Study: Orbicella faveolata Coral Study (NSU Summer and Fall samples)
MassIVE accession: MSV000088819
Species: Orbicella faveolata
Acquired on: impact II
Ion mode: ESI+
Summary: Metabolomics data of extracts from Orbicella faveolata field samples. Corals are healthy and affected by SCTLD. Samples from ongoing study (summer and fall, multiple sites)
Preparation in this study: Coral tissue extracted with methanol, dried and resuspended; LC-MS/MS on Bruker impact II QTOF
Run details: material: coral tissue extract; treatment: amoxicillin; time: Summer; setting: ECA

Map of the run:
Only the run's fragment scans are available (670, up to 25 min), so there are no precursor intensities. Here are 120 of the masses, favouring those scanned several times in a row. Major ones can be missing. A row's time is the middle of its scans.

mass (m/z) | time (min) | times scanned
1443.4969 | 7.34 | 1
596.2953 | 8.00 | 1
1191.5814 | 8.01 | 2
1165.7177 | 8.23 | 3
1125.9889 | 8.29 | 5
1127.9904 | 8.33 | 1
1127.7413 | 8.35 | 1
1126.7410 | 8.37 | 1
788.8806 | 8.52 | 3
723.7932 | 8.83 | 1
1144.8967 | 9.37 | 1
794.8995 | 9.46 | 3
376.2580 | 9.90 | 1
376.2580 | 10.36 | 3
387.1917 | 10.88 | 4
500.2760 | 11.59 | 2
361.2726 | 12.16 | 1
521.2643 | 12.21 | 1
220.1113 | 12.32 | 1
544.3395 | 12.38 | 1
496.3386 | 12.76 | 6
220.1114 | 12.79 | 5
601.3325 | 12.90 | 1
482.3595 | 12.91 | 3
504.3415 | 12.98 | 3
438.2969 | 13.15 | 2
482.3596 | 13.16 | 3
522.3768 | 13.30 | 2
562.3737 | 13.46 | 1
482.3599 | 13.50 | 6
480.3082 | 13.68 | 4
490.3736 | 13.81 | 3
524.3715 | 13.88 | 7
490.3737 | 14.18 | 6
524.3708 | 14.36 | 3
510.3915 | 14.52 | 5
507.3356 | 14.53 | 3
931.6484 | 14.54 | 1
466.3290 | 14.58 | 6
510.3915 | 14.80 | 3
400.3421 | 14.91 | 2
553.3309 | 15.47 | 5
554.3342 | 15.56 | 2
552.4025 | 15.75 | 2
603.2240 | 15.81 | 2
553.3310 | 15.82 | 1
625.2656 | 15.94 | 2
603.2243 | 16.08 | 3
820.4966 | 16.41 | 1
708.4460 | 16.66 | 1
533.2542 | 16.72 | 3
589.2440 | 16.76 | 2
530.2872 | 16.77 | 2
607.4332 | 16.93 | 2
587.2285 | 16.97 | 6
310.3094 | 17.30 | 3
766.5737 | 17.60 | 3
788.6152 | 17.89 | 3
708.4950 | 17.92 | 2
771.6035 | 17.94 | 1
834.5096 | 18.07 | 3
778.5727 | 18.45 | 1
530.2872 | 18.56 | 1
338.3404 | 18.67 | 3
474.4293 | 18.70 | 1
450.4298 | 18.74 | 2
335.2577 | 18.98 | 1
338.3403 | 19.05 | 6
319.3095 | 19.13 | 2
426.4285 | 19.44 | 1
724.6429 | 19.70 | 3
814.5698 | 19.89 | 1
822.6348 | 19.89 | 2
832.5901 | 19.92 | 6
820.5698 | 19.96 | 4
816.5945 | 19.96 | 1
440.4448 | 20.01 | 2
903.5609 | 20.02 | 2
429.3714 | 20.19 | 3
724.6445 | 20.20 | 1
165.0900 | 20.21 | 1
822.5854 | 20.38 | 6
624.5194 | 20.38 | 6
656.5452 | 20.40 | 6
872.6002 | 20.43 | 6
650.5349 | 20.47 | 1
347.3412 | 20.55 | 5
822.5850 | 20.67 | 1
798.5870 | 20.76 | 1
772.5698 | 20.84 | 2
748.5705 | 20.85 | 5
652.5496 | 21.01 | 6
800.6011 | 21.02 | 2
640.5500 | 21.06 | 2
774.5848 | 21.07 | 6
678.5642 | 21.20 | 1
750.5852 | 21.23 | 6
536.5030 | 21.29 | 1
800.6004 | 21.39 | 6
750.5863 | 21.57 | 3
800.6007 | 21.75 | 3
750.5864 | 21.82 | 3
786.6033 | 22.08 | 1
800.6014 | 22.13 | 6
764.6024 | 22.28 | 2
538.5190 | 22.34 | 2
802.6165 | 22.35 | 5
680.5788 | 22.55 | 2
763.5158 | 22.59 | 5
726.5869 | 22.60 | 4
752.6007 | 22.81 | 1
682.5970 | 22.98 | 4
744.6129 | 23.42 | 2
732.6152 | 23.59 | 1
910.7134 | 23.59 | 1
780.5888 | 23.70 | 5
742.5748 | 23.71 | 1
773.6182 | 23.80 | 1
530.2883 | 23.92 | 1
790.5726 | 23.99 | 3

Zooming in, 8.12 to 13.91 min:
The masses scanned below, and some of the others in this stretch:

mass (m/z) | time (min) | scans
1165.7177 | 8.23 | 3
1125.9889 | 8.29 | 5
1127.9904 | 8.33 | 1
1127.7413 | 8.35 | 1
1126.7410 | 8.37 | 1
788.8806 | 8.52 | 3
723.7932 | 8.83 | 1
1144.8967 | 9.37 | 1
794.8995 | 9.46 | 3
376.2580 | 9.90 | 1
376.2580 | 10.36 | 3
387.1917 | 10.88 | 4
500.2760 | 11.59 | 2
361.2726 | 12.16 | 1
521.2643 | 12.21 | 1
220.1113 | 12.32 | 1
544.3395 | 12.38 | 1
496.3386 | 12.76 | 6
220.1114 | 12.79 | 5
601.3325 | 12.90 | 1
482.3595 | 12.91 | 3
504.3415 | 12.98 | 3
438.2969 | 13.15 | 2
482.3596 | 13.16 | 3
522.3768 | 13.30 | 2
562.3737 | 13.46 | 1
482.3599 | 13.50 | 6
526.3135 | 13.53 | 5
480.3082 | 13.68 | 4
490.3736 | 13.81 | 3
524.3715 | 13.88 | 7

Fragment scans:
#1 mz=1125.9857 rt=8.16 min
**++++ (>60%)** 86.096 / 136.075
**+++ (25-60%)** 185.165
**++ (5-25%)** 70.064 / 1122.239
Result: Low-mass fragments fit 86.096 C5H12N+, 70.064 C4H8N+.

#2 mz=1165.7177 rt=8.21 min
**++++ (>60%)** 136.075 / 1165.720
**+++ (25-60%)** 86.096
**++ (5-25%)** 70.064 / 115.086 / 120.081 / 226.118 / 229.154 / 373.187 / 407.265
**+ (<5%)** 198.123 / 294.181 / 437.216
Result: Low-mass fragments fit 120.081 C8H10N+, 115.086 C5H11N2O+, 86.096 C5H12N+, 70.064 C4H8N+.

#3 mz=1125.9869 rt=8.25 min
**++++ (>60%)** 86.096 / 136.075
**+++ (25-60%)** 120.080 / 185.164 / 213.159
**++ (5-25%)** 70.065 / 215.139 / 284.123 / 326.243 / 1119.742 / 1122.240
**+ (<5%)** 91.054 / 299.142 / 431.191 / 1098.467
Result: Low-mass fragments fit 136.075 C8H10NO+, 120.080 C8H10N+, 86.096 C5H12N+, 70.065 C4H8N+.

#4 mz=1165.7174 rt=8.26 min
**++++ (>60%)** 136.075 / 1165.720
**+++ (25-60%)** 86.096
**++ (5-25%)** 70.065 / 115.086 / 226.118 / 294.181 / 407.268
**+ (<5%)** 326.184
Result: Low-mass fragments fit 115.086 C5H11N2O+, 86.096 C5H12N+, 70.065 C4H8N+.

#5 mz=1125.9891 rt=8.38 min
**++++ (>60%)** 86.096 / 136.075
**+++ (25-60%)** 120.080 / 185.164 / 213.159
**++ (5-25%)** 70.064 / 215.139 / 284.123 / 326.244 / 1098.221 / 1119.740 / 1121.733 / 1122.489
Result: Low-mass fragments fit 120.080 C8H10N+, 86.096 C5H12N+, 70.064 C4H8N+.

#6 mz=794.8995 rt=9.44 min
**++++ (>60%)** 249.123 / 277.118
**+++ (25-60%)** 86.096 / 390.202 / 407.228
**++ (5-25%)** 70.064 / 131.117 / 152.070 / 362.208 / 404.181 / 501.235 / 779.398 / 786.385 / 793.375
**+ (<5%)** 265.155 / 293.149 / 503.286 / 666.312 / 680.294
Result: Low-mass fragments fit 152.070 C8H10NO2+, 131.117 C6H15N2O+, 86.096 C5H12N+, 70.064 C4H8N+.

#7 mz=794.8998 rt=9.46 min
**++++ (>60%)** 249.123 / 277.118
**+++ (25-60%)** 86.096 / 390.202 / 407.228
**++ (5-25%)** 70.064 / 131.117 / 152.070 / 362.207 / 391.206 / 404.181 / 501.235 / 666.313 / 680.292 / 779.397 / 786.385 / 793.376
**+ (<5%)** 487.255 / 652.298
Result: Low-mass fragments fit 86.096 C5H12N+, 70.064 C4H8N+.

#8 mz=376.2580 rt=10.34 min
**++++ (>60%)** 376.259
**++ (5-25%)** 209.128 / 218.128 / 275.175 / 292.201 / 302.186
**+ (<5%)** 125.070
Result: [M+H]+ of C21H33N3O3; best candidate, uncertain: CC(C)(C)C(=O)Nc1cc(NC(=O)C(C)(C)C)cc(NC(=O)C(C)(C)C)c1. Estimated probability 0.68. Likely class: Benzene and substituted derivatives.
Peak formulas, by exact mass:
  376.259: precursor
  302.186: C17H24N3O2+ (loss of C4H10O)
  292.201: C16H26N3O2+ (loss of C5H8O)
  275.175: C16H23N2O2+
  218.128: C12H16N3O+
  209.128: C11H17N2O2+
  125.070: C6H9N2O+
Chance of each structure for C21H33N3O3 [M+H]+:
  CC(C)(C)C(=O)Nc1cc(NC(=O)C(C)(C)C)cc(NC(=O)C(C)(C)C)c1 (0.68)
  not listed (0.32)

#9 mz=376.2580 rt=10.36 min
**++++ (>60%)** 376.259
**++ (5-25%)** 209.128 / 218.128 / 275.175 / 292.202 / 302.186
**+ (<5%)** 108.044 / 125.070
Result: [M+H]+ of C21H33N3O3; best candidate, uncertain: CC(C)(C)C(=O)Nc1cc(NC(=O)C(C)(C)C)cc(NC(=O)C(C)(C)C)c1. Estimated probability 0.68. Likely class: Benzene and substituted derivatives.
Peak formulas, by exact mass:
  376.259: precursor
  292.202: C16H26N3O2+ (loss of C5H8O)
  275.175: C16H23N2O2+
  218.128: C12H16N3O+
  209.128: C11H17N2O2+
  125.070: C6H9N2O+
Chance of each structure for C21H33N3O3 [M+H]+:
  CC(C)(C)C(=O)Nc1cc(NC(=O)C(C)(C)C)cc(NC(=O)C(C)(C)C)c1 (0.68)
  not listed (0.32)

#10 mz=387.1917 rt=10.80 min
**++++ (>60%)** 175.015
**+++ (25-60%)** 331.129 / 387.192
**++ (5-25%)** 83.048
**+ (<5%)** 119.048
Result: Tentative composition C21H27N2O5+. A better scan would help confirm this.

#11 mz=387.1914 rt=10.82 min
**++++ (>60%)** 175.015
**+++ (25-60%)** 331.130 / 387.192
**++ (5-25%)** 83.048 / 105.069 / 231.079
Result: Tentative composition C21H27N2O5+. A better scan would help confirm this.

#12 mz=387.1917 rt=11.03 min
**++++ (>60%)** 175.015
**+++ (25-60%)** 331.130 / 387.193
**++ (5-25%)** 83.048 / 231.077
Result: Tentative composition C21H27N2O5+. A better scan would help confirm this.

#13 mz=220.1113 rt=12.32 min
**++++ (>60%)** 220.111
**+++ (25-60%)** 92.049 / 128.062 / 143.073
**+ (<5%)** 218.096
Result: Likely N-Phenyl-1-naphthylamine, c1ccc(Nc2cccc3ccccc23)cc1 (C16H13N, [M+H]+). Estimated probability 0.70. Likely class: Naphthalenes.
Peak formulas, by exact mass:
  220.111: precursor
  143.073: C10H9N+•
  128.062: C10H8+•
  92.049: C6H6N+
Chance of each structure for C16H13N [M+H]+:
  N-Phenyl-1-naphthylamine, c1ccc(Nc2cccc3ccccc23)cc1 (0.70)
  N-Phenyl-2-naphthylamine, c1ccc(Nc2ccc3ccccc3c2)cc1 (0.11)
  not listed (0.19)

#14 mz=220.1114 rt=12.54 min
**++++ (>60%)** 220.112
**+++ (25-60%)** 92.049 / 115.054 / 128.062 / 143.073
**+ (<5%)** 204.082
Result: Likely N-phenyl-2H-naphthalen-1-imine, C1=Cc2ccccc2C(=Nc2ccccc2)C1 (C16H13N, [M+H]+). Estimated probability 0.72. Likely class: Naphthalenes.
Peak formulas, by exact mass:
  220.112: precursor
  143.073: C10H9N+•
  128.062: C10H8+•
  115.054: C9H7+
  92.049: C6H6N+
Chance of each structure for C16H13N [M+H]+:
  N-phenyl-2H-naphthalen-1-imine, C1=Cc2ccccc2C(=Nc2ccccc2)C1 (0.72)
  N-phenyl-1H-naphthalen-2-imine, C1=Cc2ccccc2CC1=Nc1ccccc1 (0.06)
  not listed (0.22)

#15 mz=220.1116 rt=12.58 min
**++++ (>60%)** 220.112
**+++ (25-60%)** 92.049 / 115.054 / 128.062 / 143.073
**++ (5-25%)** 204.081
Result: Likely N-phenyl-2H-naphthalen-1-imine, C1=Cc2ccccc2C(=Nc2ccccc2)C1 (C16H13N, [M+H]+). Estimated probability 0.72. Likely class: Naphthalenes.
Peak formulas, by exact mass:
  220.112: precursor
  143.073: C10H9N+•
  128.062: C10H8+•
  115.054: C9H7+
  92.049: C6H6N+
Chance of each structure for C16H13N [M+H]+:
  N-phenyl-2H-naphthalen-1-imine, C1=Cc2ccccc2C(=Nc2ccccc2)C1 (0.72)
  N-phenyl-1H-naphthalen-2-imine, C1=Cc2ccccc2CC1=Nc1ccccc1 (0.06)
  not listed (0.22)

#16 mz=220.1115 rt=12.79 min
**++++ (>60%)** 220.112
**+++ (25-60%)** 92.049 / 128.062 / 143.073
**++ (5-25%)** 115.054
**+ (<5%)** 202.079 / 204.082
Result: Likely N-phenyl-2H-naphthalen-1-imine, C1=Cc2ccccc2C(=Nc2ccccc2)C1 (C16H13N, [M+H]+). Estimated probability 0.72. Likely class: Naphthalenes.
Peak formulas, by exact mass:
  220.112: precursor
  143.073: C10H9N+•
  128.062: C10H8+•
  115.054: C9H7+
  92.049: C6H6N+
Chance of each structure for C16H13N [M+H]+:
  N-phenyl-2H-naphthalen-1-imine, C1=Cc2ccccc2C(=Nc2ccccc2)C1 (0.72)
  N-phenyl-1H-naphthalen-2-imine, C1=Cc2ccccc2CC1=Nc1ccccc1 (0.06)
  not listed (0.22)

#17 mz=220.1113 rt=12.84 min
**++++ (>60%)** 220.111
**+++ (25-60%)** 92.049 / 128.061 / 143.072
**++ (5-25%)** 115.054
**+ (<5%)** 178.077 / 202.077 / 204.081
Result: Likely N-phenyl-2H-naphthalen-1-imine, C1=Cc2ccccc2C(=Nc2ccccc2)C1 (C16H13N, [M+H]+). Estimated probability 0.72. Likely class: Naphthalenes.
Peak formulas, by exact mass:
  220.111: precursor
  143.072: C10H9N+•
  128.061: C10H8+•
  115.054: C9H7+
  92.049: C6H6N+
Chance of each structure for C16H13N [M+H]+:
  N-phenyl-2H-naphthalen-1-imine, C1=Cc2ccccc2C(=Nc2ccccc2)C1 (0.72)
  N-phenyl-1H-naphthalen-2-imine, C1=Cc2ccccc2CC1=Nc1ccccc1 (0.06)
  not listed (0.22)

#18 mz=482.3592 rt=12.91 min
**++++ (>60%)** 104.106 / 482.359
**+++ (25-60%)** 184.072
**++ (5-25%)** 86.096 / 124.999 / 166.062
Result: [M+H]+ of LPC O-16:0, C24H52NO6P; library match, given at the level the spectrum supports. (ether lysophosphatidylcholine).
Peak formulas, by exact mass:
  482.359: precursor
  166.062: C5H13NO3P+
  124.999: C2H6O4P+
  104.106: C5H14NO+
  86.096: C5H12N+

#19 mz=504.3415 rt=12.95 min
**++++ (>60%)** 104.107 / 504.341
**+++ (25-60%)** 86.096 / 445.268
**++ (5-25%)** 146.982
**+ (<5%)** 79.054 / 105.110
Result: Appears at about the same time as scan 18, and together they fit one molecule, C24H52NO6P, as [M+H]+ there and [M+Na]+ here. A weak lead: LPC O-16:0, C24H52NO6P, [M+Na]+. Estimated probability 0.58.
Peak formulas, by exact mass:
  504.341: precursor
  445.268: C21H43NaO6P+ (loss of C3H9N)
  146.982: C2H5NaO4P+
  104.107: C5H14NO+
  86.096: C5H12N+

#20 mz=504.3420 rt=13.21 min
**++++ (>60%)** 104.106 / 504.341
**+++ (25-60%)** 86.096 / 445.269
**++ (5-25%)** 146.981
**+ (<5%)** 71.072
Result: This mass peaks at the same time as that of scan 18, and together they fit one molecule, C24H52NO6P, as [M+H]+ there and [M+Na]+ here. A weak lead: LPC O-16:0, C24H52NO6P, [M+Na]+. Estimated probability 0.64.
Peak formulas, by exact mass:
  504.341: precursor
  445.269: C21H43NaO6P+ (loss of C3H9N)
  146.981: C2H5NaO4P+
  104.106: C5H14NO+
  86.096: C5H12N+

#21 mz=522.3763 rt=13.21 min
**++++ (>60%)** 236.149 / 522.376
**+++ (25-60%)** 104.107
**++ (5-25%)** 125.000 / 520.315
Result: Tentative composition C30H52NO6+. Estimated probability 0.55.
Peak formulas, by exact mass:
  522.376: precursor
  236.149: C10H22NO5+
  104.107: C5H14NO+

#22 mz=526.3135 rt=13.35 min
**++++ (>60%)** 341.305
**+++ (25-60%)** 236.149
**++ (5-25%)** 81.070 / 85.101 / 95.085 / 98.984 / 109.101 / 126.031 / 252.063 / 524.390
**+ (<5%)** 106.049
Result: Probably LPS 18:0, C24H48NO9P, as [M+H]+. Estimated probability 0.85.
Peak formulas, by exact mass:
  341.305: C21H41O3+
  236.149: C10H22NO5+
  126.031: C2H9NO3P+
  109.101: C8H13+
  106.049: C3H8NO3+
  98.984: H4O4P+
  95.085: C7H11+
  85.101: C6H13+
  81.070: C6H9+

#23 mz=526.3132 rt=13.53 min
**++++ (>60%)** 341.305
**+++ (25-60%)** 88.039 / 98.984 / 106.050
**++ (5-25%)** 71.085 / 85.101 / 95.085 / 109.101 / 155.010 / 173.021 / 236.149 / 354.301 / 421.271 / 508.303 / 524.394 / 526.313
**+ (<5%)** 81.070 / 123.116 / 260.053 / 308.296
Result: A weak lead: LPS 18:0, C24H48NO9P, [M+H]+. Estimated probability 0.67.
Peak formulas, by exact mass:
  526.313: precursor
  508.303: C24H47NO8P+ (loss of H2O)
  421.271: C21H42O6P+
  341.305: C21H41O3+
  236.149: C10H22NO5+
  173.021: C3H10O6P+
  155.010: C3H8O5P+
  109.101: C8H13+
  106.050: C3H8NO3+
  98.984: H4O4P+
  95.085: C7H11+
  88.039: C3H6NO2+
  85.101: C6H13+
  81.070: C6H9+
  71.085: C5H11+

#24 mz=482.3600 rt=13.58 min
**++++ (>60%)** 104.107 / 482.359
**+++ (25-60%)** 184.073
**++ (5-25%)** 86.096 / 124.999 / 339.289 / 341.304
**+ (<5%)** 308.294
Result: Probably LPC O-16:0, C24H52NO6P, as [M+H]+. Estimated probability 0.73.
Peak formulas, by exact mass:
  482.359: precursor
  341.304: C21H41O3+
  339.289: C21H39O3+
  124.999: C2H6O4P+
  104.107: C5H14NO+
  86.096: C5H12N+

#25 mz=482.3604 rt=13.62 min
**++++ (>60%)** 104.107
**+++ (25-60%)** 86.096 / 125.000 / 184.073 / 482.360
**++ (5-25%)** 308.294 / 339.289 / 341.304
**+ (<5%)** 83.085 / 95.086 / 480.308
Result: Probably LPC O-16:0, C24H52NO6P, as [M+H]+. Estimated probability 0.73.
Peak formulas, by exact mass:
  482.360: precursor
  341.304: C21H41O3+
  339.289: C21H39O3+
  125.000: C2H6O4P+
  104.107: C5H14NO+
  86.096: C5H12N+

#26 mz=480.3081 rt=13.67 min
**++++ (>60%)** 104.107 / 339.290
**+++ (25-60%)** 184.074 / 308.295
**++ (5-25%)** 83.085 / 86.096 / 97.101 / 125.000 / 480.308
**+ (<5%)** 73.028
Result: The ion is C23H47NO7P+. Estimated probability 1.00. Likely class: Glycerophospholipids.
Peak formulas, by exact mass:
  480.308: precursor
  125.000: C2H6O4P+
  104.107: C5H14NO+
  97.101: C7H13+
  86.096: C5H12N+
  83.085: C6H11+

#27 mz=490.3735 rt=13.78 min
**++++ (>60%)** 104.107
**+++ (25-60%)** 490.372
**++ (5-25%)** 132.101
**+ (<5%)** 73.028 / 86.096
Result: Likely LDGCC 16:0, CCCCCCCCCCCCCCCC(=O)OCC(O)COC(OCC[N+](C)(C)C)C(=O)[O-] or a close isomer (C26H51NO7, [M+H]+). Estimated probability 0.84.
Peak formulas, by exact mass:
  490.372: precursor
  132.101: C6H14NO2+
  104.107: C5H14NO+
  86.096: C5H12N+

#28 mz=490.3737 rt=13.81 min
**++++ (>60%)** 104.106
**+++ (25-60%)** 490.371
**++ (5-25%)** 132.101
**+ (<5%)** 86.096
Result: Likely LDGCC 16:0, CCCCCCCCCCCCCCCC(=O)OCC(O)COC(OCC[N+](C)(C)C)C(=O)[O-] or a close isomer (C26H51NO7, [M+H]+). Estimated probability 0.84.
Peak formulas, by exact mass:
  490.371: precursor
  132.101: C6H14NO2+
  104.106: C5H14NO+
  86.096: C5H12N+

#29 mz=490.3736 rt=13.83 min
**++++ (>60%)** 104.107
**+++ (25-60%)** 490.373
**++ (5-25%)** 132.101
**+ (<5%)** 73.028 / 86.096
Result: Likely LDGCC 16:0, CCCCCCCCCCCCCCCC(=O)OCC(O)COC(OCC[N+](C)(C)C)C(=O)[O-] or a close isomer (C26H51NO7, [M+H]+). Estimated probability 0.84.
Peak formulas, by exact mass:
  490.373: precursor
  132.101: C6H14NO2+
  104.107: C5H14NO+
  86.096: C5H12N+

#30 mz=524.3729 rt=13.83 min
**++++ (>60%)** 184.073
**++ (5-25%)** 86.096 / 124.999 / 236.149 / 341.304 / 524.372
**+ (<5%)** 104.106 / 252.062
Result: Tentative composition C26H55NO7P+. A better scan would help confirm this. Estimated probability 0.67.
Peak formulas, by exact mass:
  524.372: precursor
  341.304: C21H41O3+
  124.999: C2H6O4P+
  104.106: C5H14NO+
  86.096: C5H12N+

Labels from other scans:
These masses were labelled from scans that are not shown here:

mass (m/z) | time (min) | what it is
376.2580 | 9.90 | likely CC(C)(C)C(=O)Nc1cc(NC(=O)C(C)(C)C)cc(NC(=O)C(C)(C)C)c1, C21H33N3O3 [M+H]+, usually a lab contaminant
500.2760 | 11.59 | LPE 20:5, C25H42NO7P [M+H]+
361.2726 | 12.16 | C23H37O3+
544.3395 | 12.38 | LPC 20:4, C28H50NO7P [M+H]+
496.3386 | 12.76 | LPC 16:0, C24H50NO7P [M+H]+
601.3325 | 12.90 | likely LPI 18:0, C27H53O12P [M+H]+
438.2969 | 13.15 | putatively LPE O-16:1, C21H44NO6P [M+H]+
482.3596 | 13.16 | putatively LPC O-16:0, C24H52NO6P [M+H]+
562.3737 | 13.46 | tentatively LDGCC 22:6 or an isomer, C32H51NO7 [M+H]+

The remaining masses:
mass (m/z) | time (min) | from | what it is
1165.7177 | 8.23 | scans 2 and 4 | not assigned
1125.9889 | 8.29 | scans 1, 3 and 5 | not assigned
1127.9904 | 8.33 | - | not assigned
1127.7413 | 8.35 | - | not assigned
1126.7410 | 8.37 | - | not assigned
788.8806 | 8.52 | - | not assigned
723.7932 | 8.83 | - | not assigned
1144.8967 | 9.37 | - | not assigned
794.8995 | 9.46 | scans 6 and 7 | not assigned
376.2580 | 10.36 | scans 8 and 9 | tentatively CC(C)(C)C(=O)Nc1cc(NC(=O)C(C)(C)C)cc(NC(=O)C(C)(C)C)c1, C21H33N3O3 [M+H]+, usually a lab contaminant
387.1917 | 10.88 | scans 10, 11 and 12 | tentatively C21H27N2O5+
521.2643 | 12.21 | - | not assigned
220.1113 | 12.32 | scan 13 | likely N-Phenyl-1-naphthylamine, C16H13N [M+H]+, usually a lab contaminant
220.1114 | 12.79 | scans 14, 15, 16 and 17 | likely N-phenyl-2H-naphthalen-1-imine, C16H13N [M+H]+
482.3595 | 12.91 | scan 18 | putatively LPC O-16:0, C24H52NO6P [M+H]+
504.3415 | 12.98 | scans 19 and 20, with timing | probably [M+Na]+ of the molecule that gives 482.3595 (putatively LPC O-16:0)
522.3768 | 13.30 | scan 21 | tentatively C30H52NO6+
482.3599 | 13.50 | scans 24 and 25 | likely LPC O-16:0, C24H52NO6P [M+H]+
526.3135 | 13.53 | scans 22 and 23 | likely LPS 18:0, C24H48NO9P [M+H]+
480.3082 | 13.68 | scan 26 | C23H47NO7P+
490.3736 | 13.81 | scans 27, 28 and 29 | likely LDGCC 16:0 or an isomer, C26H51NO7 [M+H]+
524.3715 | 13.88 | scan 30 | tentatively C26H55NO7P+

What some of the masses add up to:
- At 12.91 min, 2 masses probably come from one molecule, putatively LPC O-16:0 (C24H52NO6P): 482.3595 [M+H]+ and 504.3415 [M+Na]+.